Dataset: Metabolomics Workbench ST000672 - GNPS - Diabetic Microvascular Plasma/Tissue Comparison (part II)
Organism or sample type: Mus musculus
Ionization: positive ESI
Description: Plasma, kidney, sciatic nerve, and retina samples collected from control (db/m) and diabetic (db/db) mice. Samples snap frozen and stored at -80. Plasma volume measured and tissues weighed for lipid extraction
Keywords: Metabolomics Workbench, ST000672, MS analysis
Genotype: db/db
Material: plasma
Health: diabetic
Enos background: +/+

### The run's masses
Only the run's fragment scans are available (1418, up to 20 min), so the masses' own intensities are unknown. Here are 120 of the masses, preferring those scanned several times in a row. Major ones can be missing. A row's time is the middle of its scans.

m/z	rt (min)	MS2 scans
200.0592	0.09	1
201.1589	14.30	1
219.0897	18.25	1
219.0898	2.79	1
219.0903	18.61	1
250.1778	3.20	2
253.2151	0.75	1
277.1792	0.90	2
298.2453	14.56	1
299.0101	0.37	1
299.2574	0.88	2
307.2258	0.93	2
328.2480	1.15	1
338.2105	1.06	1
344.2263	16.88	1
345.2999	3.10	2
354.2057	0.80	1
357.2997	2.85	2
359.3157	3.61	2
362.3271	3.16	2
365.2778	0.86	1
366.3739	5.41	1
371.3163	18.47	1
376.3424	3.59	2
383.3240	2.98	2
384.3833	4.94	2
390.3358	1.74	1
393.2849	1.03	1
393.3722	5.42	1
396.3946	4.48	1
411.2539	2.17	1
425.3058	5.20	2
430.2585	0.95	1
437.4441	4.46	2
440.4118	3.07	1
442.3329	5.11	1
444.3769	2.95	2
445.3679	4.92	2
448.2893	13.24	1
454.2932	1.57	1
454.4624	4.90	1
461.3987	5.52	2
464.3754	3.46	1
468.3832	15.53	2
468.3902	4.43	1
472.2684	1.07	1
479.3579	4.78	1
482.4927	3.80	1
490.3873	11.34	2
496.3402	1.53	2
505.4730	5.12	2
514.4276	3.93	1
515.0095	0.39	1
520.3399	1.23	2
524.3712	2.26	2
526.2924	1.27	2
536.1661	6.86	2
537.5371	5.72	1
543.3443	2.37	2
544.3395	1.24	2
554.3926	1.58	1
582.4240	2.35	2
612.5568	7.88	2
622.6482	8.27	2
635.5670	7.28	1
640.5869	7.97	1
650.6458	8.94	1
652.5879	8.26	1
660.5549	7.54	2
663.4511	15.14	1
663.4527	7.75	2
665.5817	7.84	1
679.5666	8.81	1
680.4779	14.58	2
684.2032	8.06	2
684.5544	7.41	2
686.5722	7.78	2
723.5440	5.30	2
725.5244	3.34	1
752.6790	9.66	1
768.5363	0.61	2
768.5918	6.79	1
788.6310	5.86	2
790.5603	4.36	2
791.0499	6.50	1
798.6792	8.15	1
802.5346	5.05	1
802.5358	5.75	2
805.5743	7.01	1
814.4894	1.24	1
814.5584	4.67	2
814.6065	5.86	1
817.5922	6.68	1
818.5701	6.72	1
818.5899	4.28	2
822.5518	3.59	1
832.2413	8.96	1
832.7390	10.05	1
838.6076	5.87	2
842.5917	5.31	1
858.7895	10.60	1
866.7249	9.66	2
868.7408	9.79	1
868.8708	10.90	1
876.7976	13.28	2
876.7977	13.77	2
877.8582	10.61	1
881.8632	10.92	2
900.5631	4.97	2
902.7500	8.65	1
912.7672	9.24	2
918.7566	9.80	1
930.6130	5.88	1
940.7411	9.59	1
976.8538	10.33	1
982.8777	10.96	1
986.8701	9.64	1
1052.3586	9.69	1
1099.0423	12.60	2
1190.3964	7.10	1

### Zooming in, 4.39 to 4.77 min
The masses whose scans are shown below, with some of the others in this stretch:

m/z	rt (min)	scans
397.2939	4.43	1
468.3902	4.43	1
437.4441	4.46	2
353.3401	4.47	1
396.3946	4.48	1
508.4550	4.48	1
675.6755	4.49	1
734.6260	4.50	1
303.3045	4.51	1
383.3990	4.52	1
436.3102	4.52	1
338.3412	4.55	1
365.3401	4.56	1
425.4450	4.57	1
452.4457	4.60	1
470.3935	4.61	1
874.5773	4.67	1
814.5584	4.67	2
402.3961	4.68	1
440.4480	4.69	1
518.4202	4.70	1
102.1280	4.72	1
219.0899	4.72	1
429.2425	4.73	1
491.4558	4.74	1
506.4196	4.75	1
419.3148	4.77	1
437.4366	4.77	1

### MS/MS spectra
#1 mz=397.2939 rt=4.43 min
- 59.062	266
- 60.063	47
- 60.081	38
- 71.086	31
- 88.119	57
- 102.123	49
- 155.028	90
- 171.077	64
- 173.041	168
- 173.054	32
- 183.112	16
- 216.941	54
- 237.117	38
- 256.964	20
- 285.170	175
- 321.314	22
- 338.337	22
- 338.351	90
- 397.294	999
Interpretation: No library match. Formula: undetermined. Low-mass fragments fit 71.086 C5H11+, 60.081 C3H10N+.

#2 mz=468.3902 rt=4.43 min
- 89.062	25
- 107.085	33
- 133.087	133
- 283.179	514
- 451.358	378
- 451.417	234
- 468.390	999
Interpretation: Composition C24H54NO7+; not identified further. This scan alone may not settle the call.

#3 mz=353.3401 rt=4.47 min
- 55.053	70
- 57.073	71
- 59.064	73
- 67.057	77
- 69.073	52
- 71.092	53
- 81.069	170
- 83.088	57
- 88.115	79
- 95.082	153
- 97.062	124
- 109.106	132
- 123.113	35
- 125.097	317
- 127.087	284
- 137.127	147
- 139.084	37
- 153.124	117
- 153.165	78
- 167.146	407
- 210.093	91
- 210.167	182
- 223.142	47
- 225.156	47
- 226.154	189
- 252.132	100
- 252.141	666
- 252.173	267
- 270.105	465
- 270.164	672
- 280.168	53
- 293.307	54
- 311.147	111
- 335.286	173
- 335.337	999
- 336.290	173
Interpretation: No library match. Formula: undetermined. Low-mass fragments fit 153.165 C11H21+, 125.097 C8H13O+.

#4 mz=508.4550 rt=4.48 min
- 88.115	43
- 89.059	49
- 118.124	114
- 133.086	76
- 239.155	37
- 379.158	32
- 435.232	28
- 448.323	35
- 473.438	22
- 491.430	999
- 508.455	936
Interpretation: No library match. Candidate ion formulas, none certain: C32H62NOS+, score 0.12. Losses from the precursor: NH3 to 491.430.

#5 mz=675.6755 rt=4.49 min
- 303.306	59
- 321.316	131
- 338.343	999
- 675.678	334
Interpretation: Composition C44H87N2O2+; not identified further.
Fragment ions:
- 303.306 C22H39+
- 321.316 C22H41O+
- 338.343 C22H44NO+
- 675.678 C44H87N2O2+ precursor

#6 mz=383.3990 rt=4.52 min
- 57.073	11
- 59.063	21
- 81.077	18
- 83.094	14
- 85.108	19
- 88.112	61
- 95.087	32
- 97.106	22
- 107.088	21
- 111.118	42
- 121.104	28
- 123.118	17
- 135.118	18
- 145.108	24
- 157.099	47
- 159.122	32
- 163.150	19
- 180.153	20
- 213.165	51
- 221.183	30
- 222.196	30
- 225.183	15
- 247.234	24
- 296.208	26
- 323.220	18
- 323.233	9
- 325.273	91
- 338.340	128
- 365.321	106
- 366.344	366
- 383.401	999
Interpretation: Tentative composition C24H51N2O+. This scan alone may not settle the call.

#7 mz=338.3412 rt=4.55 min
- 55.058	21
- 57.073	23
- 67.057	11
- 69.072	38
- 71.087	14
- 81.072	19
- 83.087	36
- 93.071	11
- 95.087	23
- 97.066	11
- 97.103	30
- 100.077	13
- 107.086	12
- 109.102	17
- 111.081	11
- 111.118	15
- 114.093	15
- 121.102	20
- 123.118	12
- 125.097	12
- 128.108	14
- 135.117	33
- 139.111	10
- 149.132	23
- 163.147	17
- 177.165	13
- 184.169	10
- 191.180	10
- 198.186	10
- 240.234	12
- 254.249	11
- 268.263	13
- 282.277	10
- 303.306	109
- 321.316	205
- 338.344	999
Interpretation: Composition C22H44NO+; not identified further.
Fragment ions:
- 93.071 C7H9+
- 95.087 C7H11+
- 107.086 C8H11+
- 109.102 C8H13+
- 111.081 C7H11O+
- 111.118 C8H15+
- 114.093 C6H12NO+
- 121.102 C9H13+
- 125.097 C8H13O+
- 128.108 C7H14NO+
- 135.117 C10H15+
- 139.111 C9H15O+
- 177.165 C13H21+
- 184.169 C11H22NO+
- 198.186 C12H24NO+
- 240.234 C15H30NO+ (C7H14 lost)
- 254.249 C16H32NO+ (C6H12 lost)
- 268.263 C17H34NO+ (C5H10 lost)
- 303.306 C22H39+ (H2O + NH3 lost)
- 321.316 C22H41O+ (NH3 lost)
- 338.344 C22H44NO+ precursor

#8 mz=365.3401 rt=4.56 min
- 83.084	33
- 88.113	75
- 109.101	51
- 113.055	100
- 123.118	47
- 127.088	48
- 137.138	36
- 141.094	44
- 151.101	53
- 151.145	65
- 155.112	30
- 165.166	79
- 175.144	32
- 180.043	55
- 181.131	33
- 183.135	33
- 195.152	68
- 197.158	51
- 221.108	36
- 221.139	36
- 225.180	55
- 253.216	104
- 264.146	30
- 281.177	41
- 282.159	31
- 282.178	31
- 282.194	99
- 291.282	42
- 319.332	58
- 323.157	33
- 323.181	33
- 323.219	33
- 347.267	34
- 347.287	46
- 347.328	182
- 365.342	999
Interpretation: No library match. Formula: undetermined. Low-mass fragments fit 109.101 C8H13+, 88.113 C5H14N+.

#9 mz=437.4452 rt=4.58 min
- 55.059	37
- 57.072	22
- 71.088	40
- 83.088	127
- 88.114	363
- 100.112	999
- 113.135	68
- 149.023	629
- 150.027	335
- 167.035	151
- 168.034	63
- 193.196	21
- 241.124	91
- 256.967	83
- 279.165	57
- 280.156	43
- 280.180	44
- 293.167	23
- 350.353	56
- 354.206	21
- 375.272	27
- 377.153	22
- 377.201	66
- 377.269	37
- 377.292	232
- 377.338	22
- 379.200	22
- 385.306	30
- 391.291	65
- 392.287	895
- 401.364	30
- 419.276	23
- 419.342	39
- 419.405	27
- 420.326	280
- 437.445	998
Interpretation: Tentative composition C28H57N2O+. This scan alone may not settle the call.

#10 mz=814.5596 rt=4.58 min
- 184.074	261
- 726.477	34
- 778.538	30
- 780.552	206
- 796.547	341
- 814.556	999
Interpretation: Tentative composition C44H81NO10P+. Class: Glycerophospholipids.
Fragment ions:
- 184.074 C5H15NO4P+
- 726.477 C39H69NO9P+ (C5H12O lost)
- 778.538 C44H77NO8P+ (2 H2O lost)
- 796.547 C44H79NO9P+ (H2O lost)
- 814.556 C44H81NO10P+ precursor

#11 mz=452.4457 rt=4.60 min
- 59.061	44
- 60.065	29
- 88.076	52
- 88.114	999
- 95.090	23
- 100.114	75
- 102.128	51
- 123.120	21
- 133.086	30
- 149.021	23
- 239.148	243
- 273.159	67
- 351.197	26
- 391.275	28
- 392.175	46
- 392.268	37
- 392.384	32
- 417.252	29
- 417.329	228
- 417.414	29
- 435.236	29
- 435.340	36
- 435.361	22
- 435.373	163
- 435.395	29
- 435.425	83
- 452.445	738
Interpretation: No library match. Formula: undetermined. Low-mass fragments fit 102.128 C6H16N+, 88.076 C4H10NO+.

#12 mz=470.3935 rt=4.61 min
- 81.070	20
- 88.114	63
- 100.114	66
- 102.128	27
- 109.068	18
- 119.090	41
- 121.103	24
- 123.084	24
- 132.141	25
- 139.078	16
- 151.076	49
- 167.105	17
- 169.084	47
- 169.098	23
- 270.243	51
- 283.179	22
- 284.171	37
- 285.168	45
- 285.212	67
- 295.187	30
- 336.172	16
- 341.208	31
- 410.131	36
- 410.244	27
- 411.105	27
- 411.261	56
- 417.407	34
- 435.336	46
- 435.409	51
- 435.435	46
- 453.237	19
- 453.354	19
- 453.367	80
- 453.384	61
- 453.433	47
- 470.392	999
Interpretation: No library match. Formula: undetermined. Losses from the precursor: NH3 to 453.367. Low-mass fragments fit 102.128 C6H16N+, 81.070 C6H9+.

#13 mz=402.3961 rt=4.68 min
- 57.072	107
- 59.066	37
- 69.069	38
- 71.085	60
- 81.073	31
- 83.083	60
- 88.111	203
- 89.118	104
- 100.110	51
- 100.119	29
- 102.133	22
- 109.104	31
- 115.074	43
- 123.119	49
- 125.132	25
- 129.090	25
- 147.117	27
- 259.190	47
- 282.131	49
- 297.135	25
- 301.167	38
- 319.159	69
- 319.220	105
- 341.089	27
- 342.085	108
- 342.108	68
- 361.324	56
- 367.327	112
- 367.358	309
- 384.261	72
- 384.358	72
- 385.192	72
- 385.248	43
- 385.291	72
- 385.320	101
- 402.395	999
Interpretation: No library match. Formula: undetermined. Low-mass fragments fit 147.117 C11H15+, 125.132 C9H17+, 71.085 C5H11+.

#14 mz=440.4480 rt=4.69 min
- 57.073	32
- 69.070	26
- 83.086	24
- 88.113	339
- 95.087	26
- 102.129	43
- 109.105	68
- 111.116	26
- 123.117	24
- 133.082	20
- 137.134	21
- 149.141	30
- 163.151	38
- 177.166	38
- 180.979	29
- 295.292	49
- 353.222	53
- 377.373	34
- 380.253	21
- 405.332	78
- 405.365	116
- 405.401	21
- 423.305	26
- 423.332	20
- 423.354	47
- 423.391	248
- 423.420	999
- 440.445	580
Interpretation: Tentative composition C28H58NO2+. This scan alone may not settle the call.
Fragment ions:
- 423.420 C28H55O2+ (NH3 lost)
- 440.445 C28H58NO2+ precursor

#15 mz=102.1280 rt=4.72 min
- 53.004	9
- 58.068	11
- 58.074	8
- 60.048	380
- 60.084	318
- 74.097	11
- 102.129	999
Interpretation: Tentative composition C6H16N+.

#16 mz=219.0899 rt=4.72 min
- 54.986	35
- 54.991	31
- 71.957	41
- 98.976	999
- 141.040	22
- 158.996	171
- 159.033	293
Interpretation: Likely metal adduct ion.

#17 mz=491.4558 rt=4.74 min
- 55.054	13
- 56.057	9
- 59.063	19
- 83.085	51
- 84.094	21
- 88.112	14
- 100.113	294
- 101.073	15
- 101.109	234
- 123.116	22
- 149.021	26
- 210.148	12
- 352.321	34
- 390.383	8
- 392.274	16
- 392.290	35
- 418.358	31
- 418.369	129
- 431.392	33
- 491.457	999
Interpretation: Tentatively CCCCCCCCCCCCCCCCCCC1CC(=O)N(C2CC(C)(C)NC(C)(C)C2)C1=O or a related isomer (C31H58N2O2, [M+H]+). This scan alone may not settle the call.
Fragment ions:
- 55.054 C4H7+
- 83.085 C6H11+
- 88.112 C5H14N+
- 100.113 C6H14N+
- 352.321 C22H42NO2+
- 418.369 C27H48NO2+ (C4H11N lost)
- 431.392 C29H51O2+ (C2H8N2 lost)
- 491.457 C31H59N2O2+ precursor

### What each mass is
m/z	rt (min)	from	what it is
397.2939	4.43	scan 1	unknown
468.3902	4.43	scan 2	probably C24H54NO7+
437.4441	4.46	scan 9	tentatively C28H57N2O+
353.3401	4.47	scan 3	unknown
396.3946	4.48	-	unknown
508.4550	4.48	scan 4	unknown
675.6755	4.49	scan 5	C44H87N2O2+
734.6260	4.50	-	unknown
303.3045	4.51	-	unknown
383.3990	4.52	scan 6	tentatively C24H51N2O+
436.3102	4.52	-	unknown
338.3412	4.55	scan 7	C22H44NO+
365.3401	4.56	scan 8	unknown
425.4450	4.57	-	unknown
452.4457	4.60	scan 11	unknown
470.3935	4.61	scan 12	unknown
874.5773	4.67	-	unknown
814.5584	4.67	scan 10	tentatively C44H81NO10P+
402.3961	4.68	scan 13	unknown
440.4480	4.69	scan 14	tentatively C28H58NO2+
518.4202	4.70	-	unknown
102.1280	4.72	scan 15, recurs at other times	tentatively C6H16N+ (perhaps background, or a peak's tail)
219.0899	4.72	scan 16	probably a metal adduct ion
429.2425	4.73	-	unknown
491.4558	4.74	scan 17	tentatively CCCCCCCCCCCCCCCCCCC1CC(=O)N(C2CC(C)(C)NC(C)(C)C2)C1=O or an isomer, C31H58N2O2 [M+H]+, usually a lab contaminant
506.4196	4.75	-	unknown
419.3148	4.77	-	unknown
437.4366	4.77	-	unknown